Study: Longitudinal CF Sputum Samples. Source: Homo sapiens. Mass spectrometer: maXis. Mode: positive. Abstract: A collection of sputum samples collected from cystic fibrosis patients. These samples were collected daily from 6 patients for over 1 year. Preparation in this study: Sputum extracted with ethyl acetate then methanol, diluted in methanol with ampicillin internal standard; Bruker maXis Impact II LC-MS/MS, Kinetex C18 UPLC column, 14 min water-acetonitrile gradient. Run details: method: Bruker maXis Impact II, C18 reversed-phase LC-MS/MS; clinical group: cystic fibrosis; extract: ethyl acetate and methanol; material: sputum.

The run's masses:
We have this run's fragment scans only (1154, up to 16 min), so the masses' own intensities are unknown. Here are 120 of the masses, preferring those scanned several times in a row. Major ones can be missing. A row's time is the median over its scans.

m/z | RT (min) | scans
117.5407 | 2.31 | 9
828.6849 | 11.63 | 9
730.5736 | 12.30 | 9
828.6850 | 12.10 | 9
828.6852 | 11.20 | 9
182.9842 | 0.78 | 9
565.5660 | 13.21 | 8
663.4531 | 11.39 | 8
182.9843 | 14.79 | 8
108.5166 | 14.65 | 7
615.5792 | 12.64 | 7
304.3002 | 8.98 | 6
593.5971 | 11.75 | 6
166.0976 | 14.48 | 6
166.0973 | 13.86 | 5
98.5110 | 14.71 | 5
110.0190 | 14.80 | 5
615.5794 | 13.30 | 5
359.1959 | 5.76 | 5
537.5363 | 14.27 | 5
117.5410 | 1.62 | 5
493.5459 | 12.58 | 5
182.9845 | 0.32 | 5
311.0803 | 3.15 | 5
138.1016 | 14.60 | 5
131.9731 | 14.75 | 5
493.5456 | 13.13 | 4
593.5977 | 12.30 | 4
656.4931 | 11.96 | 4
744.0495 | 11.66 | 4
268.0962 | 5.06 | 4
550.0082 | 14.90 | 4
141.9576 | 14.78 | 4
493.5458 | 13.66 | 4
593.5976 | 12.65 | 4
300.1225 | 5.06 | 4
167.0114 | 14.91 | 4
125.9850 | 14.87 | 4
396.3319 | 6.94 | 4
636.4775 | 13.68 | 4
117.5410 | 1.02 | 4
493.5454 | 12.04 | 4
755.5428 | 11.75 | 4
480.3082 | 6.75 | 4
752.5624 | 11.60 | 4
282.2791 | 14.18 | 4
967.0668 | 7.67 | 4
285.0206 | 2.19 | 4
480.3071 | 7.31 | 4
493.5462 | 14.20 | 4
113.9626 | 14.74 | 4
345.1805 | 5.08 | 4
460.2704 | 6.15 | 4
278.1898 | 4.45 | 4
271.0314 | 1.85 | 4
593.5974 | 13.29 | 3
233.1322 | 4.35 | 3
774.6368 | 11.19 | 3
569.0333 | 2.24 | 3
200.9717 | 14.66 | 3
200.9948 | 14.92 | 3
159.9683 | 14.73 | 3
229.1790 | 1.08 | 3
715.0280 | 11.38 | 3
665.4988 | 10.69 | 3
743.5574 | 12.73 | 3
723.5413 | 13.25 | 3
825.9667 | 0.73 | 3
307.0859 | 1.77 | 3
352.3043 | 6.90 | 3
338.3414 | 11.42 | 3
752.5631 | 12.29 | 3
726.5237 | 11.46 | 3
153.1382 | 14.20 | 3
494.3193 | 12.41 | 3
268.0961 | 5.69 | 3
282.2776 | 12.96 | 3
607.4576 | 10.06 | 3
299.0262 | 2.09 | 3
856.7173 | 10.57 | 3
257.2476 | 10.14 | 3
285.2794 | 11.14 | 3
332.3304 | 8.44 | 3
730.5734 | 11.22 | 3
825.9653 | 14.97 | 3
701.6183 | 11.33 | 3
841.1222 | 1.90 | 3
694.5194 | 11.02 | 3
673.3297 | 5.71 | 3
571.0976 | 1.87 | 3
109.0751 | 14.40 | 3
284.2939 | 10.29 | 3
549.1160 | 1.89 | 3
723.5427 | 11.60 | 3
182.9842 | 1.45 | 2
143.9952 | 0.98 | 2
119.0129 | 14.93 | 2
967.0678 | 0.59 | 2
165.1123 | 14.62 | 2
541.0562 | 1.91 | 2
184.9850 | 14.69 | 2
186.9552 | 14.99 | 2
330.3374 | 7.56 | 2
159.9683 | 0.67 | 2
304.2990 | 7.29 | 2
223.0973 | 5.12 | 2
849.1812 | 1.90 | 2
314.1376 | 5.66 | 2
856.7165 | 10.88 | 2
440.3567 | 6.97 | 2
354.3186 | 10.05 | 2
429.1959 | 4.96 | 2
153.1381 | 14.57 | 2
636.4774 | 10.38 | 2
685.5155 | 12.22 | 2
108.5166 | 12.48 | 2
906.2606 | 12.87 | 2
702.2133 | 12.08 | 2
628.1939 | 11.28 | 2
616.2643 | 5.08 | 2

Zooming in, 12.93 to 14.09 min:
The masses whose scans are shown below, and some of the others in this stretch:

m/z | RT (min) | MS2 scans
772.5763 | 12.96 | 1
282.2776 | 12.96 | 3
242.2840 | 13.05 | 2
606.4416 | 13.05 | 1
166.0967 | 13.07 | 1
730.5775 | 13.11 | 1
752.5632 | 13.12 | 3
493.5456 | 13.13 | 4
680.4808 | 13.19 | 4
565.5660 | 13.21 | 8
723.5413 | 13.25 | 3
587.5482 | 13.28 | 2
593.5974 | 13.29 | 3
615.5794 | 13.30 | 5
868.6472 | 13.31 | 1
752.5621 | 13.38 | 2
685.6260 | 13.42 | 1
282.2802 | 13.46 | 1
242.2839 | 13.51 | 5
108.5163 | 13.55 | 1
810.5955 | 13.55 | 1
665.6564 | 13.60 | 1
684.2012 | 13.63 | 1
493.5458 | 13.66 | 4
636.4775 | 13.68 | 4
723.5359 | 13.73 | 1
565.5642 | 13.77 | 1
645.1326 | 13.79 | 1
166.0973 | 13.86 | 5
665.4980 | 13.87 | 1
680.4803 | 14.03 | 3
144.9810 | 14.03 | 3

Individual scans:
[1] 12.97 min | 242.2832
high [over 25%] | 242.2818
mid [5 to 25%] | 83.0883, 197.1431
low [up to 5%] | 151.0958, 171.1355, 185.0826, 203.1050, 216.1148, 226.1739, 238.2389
Ion formula probably C16H36N+.

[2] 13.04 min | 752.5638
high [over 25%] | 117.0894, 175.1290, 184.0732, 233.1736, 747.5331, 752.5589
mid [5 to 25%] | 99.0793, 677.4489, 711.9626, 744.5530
Ion formula probably C43H79NO7P+. A better scan would help confirm this.

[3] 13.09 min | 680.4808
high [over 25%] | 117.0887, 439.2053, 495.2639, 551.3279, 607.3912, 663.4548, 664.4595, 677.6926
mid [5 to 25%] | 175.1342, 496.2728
[M+NH4]+ of C42H63O4P, probably Tris(2,4-di-tert-butylphenyl)phosphate, CC(C)(C)c1ccc(OP(=O)(Oc2ccc(C(C)(C)C)cc2C(C)(C)C)Oc2ccc(C(C)(C)C)cc2C(C)(C)C)c(C(C)(C)C)c1. Confidence 0.80.
Peak assignments: 663.4548 C42H64O4P+ (NH3 lost); 607.3912 C38H56O4P+ (C4H11N lost); 551.3279 C34H48O4P+; 495.2639 C30H40O4P+; 439.2053 C26H32O4P+
Structure candidates for C42H63O4P [M+NH4]+, most likely first: Tris(2,4-di-tert-butylphenyl)phosphate, CC(C)(C)c1ccc(OP(=O)(Oc2ccc(C(C)(C)C)cc2C(C)(C)C)Oc2ccc(C(C)(C)C)cc2C(C)(C)C)c(C(C)(C)C)c1 (80%); not listed (20%)

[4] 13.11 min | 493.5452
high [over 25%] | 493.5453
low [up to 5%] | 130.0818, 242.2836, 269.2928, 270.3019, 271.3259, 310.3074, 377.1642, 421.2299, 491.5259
Ranked ion formulas (unconfirmed): C33H69N2+, score 0.10.

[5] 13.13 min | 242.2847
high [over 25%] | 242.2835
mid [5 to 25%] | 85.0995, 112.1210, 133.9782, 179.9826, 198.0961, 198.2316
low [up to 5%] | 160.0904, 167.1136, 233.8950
Ion formula probably C16H36N+.

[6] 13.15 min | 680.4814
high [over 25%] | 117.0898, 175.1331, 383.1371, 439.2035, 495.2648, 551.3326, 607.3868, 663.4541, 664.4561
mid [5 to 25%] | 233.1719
[M+NH4]+ of C42H63O4P, probably Tris(2,4-di-tert-butylphenyl)phosphate, CC(C)(C)c1ccc(OP(=O)(Oc2ccc(C(C)(C)C)cc2C(C)(C)C)Oc2ccc(C(C)(C)C)cc2C(C)(C)C)c(C(C)(C)C)c1. Confidence 0.81.
Peak assignments: 663.4541 C42H64O4P+ (NH3 lost); 607.3868 C38H56O4P+ (C4H11N lost); 495.2648 C30H40O4P+; 439.2035 C26H32O4P+; 383.1371 C22H24O4P+
Structure candidates for C42H63O4P [M+NH4]+, most likely first: Tris(2,4-di-tert-butylphenyl)phosphate, CC(C)(C)c1ccc(OP(=O)(Oc2ccc(C(C)(C)C)cc2C(C)(C)C)Oc2ccc(C(C)(C)C)cc2C(C)(C)C)c(C(C)(C)C)c1 (81%); not listed (19%)

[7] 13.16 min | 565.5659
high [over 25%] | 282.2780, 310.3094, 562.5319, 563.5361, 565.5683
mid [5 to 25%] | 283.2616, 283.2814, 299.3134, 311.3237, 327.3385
Ion formula probably C36H73N2O2+. Confidence 0.59.
Peak assignments: 565.5683 precursor; 327.3385 C20H43N2O+; 310.3094 C20H40NO+; 283.2616 C18H35O2+; 282.2780 C18H36NO+
Structure candidates for C36H72N2O2 [M+H]+, most likely first: N-[2-(hexadecanoylamino)ethyl]octadecanamide, CCCCCCCCCCCCCCCCCC(=O)NCCNC(=O)CCCCCCCCCCCCCCC (20%); N-[4-(hexadecanoylamino)butyl]hexadecanamide, CCCCCCCCCCCCCCCC(=O)NCCCCNC(=O)CCCCCCCCCCCCCCC (15%); not listed (65%)

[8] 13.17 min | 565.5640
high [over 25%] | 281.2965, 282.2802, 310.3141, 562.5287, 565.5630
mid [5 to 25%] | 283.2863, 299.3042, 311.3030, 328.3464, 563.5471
Tentatively N-[2-(hexadecanoylamino)ethyl]octadecanamide, CCCCCCCCCCCCCCCCCC(=O)NCCNC(=O)CCCCCCCCCCCCCCC or a related isomer (C36H72N2O2, [M+H]+). A better scan would help confirm this. Confidence 0.69.
Peak assignments: 565.5630 precursor; 311.3030 C19H39N2O+; 299.3042 C18H39N2O+; 282.2802 C18H36NO+; 281.2965 C18H37N2+

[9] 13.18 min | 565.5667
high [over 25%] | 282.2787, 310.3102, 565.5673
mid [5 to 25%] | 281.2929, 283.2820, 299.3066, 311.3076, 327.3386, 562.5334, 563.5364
Ion formula probably C36H73N2O2+. Confidence 0.59.
Peak assignments: 565.5673 precursor; 327.3386 C20H43N2O+; 311.3076 C19H39N2O+; 310.3102 C20H40NO+; 299.3066 C18H39N2O+; 282.2787 C18H36NO+; 281.2929 C18H37N2+
Structure candidates for C36H72N2O2 [M+H]+, most likely first: N-[2-(hexadecanoylamino)ethyl]octadecanamide, CCCCCCCCCCCCCCCCCC(=O)NCCNC(=O)CCCCCCCCCCCCCCC (20%); N-[4-(hexadecanoylamino)butyl]hexadecanamide, CCCCCCCCCCCCCCCC(=O)NCCCCNC(=O)CCCCCCCCCCCCCCC (7%); 2-[2-(octadecanoylamino)ethyl]hexadecanamide, CCCCCCCCCCCCCCCCCC(=O)NCCC(CCCCCCCCCCCCCC)C(N)=O (3%); not listed (70%)

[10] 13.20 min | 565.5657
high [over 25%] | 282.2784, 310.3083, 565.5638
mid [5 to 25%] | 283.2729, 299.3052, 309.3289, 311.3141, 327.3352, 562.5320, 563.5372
Likely N-[2-(hexadecanoylamino)ethyl]octadecanamide, CCCCCCCCCCCCCCCCCC(=O)NCCNC(=O)CCCCCCCCCCCCCCC or a close isomer (C36H72N2O2, [M+H]+). Confidence 0.74. Class: Fatty Acyls.
Peak assignments: 565.5638 precursor; 327.3352 C20H43N2O+; 310.3083 C20H40NO+; 299.3052 C18H39N2O+; 283.2729 C17H35N2O+; 282.2784 C18H36NO+

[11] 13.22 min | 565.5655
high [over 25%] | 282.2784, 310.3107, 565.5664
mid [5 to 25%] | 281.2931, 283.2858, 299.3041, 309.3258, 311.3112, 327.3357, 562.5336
Likely formula C36H72N2O2 ([M+H]+, ion C36H73N2O2+). Confidence 0.97.
Peak assignments: 565.5664 precursor; 327.3357 C20H43N2O+; 310.3107 C20H40NO+; 309.3258 C20H41N2+; 299.3041 C18H39N2O+; 282.2784 C18H36NO+; 281.2931 C18H37N2+
Structure candidates for C36H72N2O2 [M+H]+, most likely first: N-[2-(hexadecanoylamino)ethyl]octadecanamide, CCCCCCCCCCCCCCCCCC(=O)NCCNC(=O)CCCCCCCCCCCCCCC (52%); not listed (48%)

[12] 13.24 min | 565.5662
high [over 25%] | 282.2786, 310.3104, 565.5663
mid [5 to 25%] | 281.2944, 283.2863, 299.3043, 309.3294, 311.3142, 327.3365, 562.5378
Likely formula C36H72N2O2 ([M+H]+, ion C36H73N2O2+). Confidence 0.97.
Peak assignments: 565.5663 precursor; 327.3365 C20H43N2O+; 310.3104 C20H40NO+; 299.3043 C18H39N2O+; 282.2786 C18H36NO+; 281.2944 C18H37N2+
Structure candidates for C36H72N2O2 [M+H]+, most likely first: N-[2-(hexadecanoylamino)ethyl]octadecanamide, CCCCCCCCCCCCCCCCCC(=O)NCCNC(=O)CCCCCCCCCCCCCCC (53%); not listed (47%)

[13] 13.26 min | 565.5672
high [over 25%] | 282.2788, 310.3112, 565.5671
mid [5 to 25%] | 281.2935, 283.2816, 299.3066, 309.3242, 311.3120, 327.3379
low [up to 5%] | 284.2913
Likely formula C36H72N2O2 ([M+H]+, ion C36H73N2O2+). Confidence 0.99. Class: Fatty Acyls.
Peak assignments: 565.5671 precursor; 327.3379 C20H43N2O+; 310.3112 C20H40NO+; 309.3242 C20H41N2+; 299.3066 C18H39N2O+; 282.2788 C18H36NO+; 281.2935 C18H37N2+
Structure candidates for C36H72N2O2 [M+H]+, most likely first: N-[2-(hexadecanoylamino)ethyl]octadecanamide, CCCCCCCCCCCCCCCCCC(=O)NCCNC(=O)CCCCCCCCCCCCCCC (54%); not listed (46%)

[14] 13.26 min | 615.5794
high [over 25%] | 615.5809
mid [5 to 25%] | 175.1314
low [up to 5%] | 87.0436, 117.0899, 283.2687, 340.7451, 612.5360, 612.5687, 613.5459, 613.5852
Composition C38H76N2NaO2+; not identified further. This ion alone may not settle the call.

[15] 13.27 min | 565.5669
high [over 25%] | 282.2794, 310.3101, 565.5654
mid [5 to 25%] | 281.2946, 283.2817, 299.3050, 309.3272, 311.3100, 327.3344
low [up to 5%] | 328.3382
Likely formula C36H72N2O2 ([M+H]+, ion C36H73N2O2+). Confidence 0.99. Class: Fatty Acyls.
Peak assignments: 565.5654 precursor; 327.3344 C20H43N2O+; 310.3101 C20H40NO+; 309.3272 C20H41N2+; 299.3050 C18H39N2O+; 282.2794 C18H36NO+; 281.2946 C18H37N2+
Structure candidates for C36H72N2O2 [M+H]+, most likely first: N-[2-(hexadecanoylamino)ethyl]octadecanamide, CCCCCCCCCCCCCCCCCC(=O)NCCNC(=O)CCCCCCCCCCCCCCC (54%); not listed (46%)

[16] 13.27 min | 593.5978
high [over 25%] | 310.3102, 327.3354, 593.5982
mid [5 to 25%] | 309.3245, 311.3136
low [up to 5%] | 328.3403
Tentatively CCCCCCCCCCCCCCCCCC(=O)NCCNC(=O)CCCCCCCCCCCCCCCCC or a related isomer (C38H76N2O2, [M+H]+). Confidence 0.52. Class: Fatty Acyls.
Peak assignments: 593.5982 precursor; 327.3354 C20H43N2O+; 310.3102 C20H40NO+; 309.3245 C20H41N2+
Structure candidates for C38H76N2O2 [M+H]+, most likely first: CCCCCCCCCCCCCCCCCC(=O)NCCNC(=O)CCCCCCCCCCCCCCCCC (44%); not listed (56%)

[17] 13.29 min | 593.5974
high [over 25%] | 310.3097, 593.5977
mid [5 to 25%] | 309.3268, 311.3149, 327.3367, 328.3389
Tentatively CCCCCCCCCCCCCCCCCC(=O)NCCNC(=O)CCCCCCCCCCCCCCCCC or a related isomer (C38H76N2O2, [M+H]+). Confidence 0.52. Class: Fatty Acyls.
Peak assignments: 593.5977 precursor; 327.3367 C20H43N2O+; 310.3097 C20H40NO+; 309.3268 C20H41N2+
Structure candidates for C38H76N2O2 [M+H]+, most likely first: CCCCCCCCCCCCCCCCCC(=O)NCCNC(=O)CCCCCCCCCCCCCCCCC (44%); not listed (56%)

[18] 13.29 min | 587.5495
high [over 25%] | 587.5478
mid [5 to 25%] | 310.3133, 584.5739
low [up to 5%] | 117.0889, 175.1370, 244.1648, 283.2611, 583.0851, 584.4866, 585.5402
Elutes with scan 10, and the two masses fit one molecule, C36H72N2O2, as [M+H]+ there and [M+Na]+ here. The ion is then C36H72N2NaO2+.

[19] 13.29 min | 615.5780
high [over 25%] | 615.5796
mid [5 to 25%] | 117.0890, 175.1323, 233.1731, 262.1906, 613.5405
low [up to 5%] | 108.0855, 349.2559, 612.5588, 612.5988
Comes out with scan 16, and the two masses fit one molecule, C38H76N2O2, as [M+H]+ there and [M+Na]+ here. That would make the ion C38H76N2NaO2+.

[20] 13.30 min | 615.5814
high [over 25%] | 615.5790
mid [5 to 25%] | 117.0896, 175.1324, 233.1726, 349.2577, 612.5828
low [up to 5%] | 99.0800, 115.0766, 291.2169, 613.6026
Appears at about the same time as scan 16, and together they fit one molecule, C38H76N2O2, as [M+H]+ there and [M+Na]+ here. The ion is then C38H76N2NaO2+.

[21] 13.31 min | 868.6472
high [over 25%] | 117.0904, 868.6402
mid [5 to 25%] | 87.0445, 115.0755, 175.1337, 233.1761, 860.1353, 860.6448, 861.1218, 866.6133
Small ions: 87.0445 C4H7O2+.

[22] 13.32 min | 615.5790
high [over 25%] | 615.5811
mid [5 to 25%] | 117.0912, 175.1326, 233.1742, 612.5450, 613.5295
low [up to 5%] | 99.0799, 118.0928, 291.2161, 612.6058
Appears at about the same time as scan 16, and together they fit one molecule, C38H76N2O2, as [M+H]+ there and [M+Na]+ here. Likely CCCCCCCCCCCCCCCCCC(=O)NCCNC(=O)CCCCCCCCCCCCCCCCC or a close isomer (C38H76N2O2, [M+Na]+). Confidence 0.71. Class: Fatty Acyls. This ion alone may not settle the call.
Peak assignments: 615.5811 precursor; 117.0912 C6H13O2+; 99.0799 C6H11O+

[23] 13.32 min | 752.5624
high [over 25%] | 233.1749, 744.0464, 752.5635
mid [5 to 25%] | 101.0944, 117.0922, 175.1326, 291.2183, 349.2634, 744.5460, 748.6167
Composition C43H79NO7P+; not identified further. A better scan would help confirm this.

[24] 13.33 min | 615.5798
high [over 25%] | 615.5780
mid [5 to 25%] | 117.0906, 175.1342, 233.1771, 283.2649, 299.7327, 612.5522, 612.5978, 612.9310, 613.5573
Elutes with scan 16, and together they fit one molecule, C38H76N2O2, as [M+H]+ there and [M+Na]+ here. So this ion is probably C38H76N2NaO2+.

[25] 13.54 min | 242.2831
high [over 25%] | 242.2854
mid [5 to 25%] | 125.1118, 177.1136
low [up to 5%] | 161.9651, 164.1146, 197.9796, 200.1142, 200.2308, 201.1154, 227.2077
Ion formula probably C16H36N+.

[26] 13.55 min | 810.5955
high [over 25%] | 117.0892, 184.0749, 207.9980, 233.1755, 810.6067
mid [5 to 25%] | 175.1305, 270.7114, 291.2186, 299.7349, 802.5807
phosphatidylcholine; PC 38:4; C46H84NO8P; [M+H]+. Sum composition; the individual chains are not resolved.
Peak assignments: 810.6067 precursor; 233.1755 C12H25O4+; 184.0749 C12H10NO+

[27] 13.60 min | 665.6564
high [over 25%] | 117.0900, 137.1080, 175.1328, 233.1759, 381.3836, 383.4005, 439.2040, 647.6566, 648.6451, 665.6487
Small ions: 137.1080 C8H13N2+.

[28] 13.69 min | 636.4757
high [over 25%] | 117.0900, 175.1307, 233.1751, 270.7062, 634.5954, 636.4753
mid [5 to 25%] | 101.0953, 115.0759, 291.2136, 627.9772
No annotation.

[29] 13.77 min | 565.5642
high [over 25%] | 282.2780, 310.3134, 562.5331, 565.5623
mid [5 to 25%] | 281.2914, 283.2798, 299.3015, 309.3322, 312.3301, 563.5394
Ion formula probably C36H73N2O2+.

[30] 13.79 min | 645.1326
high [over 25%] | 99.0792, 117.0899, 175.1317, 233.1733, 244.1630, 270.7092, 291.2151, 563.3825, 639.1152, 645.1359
Unassigned.

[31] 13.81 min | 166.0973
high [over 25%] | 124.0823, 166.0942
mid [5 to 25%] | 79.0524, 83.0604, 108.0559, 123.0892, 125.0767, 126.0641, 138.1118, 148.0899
Small ions: 83.0604 C4H7N2+.

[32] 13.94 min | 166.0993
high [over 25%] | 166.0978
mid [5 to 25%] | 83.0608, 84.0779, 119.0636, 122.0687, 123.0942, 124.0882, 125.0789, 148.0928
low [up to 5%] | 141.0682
Precursor loses C2H2O to 124.0882, HNCO to 123.0942. Small ions: 83.0608 C4H7N2+.

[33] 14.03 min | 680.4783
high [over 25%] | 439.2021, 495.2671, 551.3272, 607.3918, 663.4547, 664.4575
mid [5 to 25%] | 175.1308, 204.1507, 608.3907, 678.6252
[M+NH4]+ of C42H63O4P, probably Tris(2,4-di-tert-butylphenyl)phosphate, CC(C)(C)c1ccc(OP(=O)(Oc2ccc(C(C)(C)C)cc2C(C)(C)C)Oc2ccc(C(C)(C)C)cc2C(C)(C)C)c(C(C)(C)C)c1. Confidence 0.80.
Peak assignments: 663.4547 C42H64O4P+ (NH3 lost); 607.3918 C38H56O4P+ (C4H11N lost); 551.3272 C34H48O4P+; 495.2671 C30H40O4P+; 439.2021 C26H32O4P+
Structure candidates for C42H63O4P [M+NH4]+, most likely first: Tris(2,4-di-tert-butylphenyl)phosphate, CC(C)(C)c1ccc(OP(=O)(Oc2ccc(C(C)(C)C)cc2C(C)(C)C)Oc2ccc(C(C)(C)C)cc2C(C)(C)C)c(C(C)(C)C)c1 (80%); not listed (20%)

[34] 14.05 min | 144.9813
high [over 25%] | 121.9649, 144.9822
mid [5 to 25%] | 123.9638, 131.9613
Reads as inorganic or metal-containing ion. Confidence 0.80.

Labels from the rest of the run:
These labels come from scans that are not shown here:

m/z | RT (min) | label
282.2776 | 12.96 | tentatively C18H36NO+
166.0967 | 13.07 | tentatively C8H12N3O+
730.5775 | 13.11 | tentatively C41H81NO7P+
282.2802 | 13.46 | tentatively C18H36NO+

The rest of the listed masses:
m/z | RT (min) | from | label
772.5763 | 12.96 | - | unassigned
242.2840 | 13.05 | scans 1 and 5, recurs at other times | tentatively C16H36N+ (perhaps background, or a peak's tail)
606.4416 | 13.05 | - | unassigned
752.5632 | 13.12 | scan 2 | tentatively C43H79NO7P+
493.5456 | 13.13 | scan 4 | unassigned
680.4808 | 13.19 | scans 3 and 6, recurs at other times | likely Tris(2,4-di-tert-butylphenyl)phosphate, C42H63O4P [M+NH4]+, usually a lab contaminant (perhaps background, or a peak's tail)
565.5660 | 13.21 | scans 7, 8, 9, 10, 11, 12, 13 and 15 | likely N-[2-(hexadecanoylamino)ethyl]octadecanamide or an isomer, C36H72N2O2 [M+H]+, usually a lab contaminant
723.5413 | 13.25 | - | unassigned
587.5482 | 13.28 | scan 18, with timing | probably [M+Na]+ of the molecule that gives 565.5660 (likely N-[2-(hexadecanoylamino)ethyl]octadecanamide or an isomer), usually a lab contaminant
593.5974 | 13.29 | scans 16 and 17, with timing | probably [M+H]+ of the molecule that gives 615.5794 (C38H76N2O2), usually a lab contaminant
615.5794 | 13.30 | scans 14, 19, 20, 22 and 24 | likely CCCCCCCCCCCCCCCCCC(=O)NCCNC(=O)CCCCCCCCCCCCCCCCC or an isomer, C38H76N2O2 [M+Na]+, usually a lab contaminant
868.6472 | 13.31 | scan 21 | unassigned
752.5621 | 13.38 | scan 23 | probably C43H79NO7P+
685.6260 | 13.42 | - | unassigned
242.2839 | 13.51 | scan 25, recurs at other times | tentatively C16H36N+ (perhaps background, or a peak's tail)
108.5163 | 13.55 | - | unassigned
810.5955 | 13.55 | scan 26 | PC 38:4, C46H84NO8P [M+H]+
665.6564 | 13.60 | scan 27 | unassigned
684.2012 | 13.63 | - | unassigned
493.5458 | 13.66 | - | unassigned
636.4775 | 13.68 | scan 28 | unassigned
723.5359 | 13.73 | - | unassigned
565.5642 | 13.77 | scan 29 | tentatively C36H73N2O2+
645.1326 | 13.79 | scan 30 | unassigned
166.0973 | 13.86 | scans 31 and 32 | unassigned
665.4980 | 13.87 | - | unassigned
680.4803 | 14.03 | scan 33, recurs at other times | likely Tris(2,4-di-tert-butylphenyl)phosphate, C42H63O4P [M+NH4]+, usually a lab contaminant (perhaps background, or a peak's tail)
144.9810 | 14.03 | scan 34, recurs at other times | probably an inorganic or metal-containing ion (perhaps background, or a peak's tail)

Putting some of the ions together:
- At 13.21 min, 2 masses probably come from one molecule, likely N-[2-(hexadecanoylamino)ethyl]octadecanamide or an isomer (C36H72N2O2), usually a lab contaminant: 565.5660 [M+H]+ and 587.5482 [M+Na]+.
- At 13.30 min, 2 masses probably come from one molecule, likely CCCCCCCCCCCCCCCCCC(=O)NCCNC(=O)CCCCCCCCCCCCCCCCC or an isomer (C38H76N2O2), usually a lab contaminant: 615.5794 [M+Na]+ and 593.5974 [M+H]+.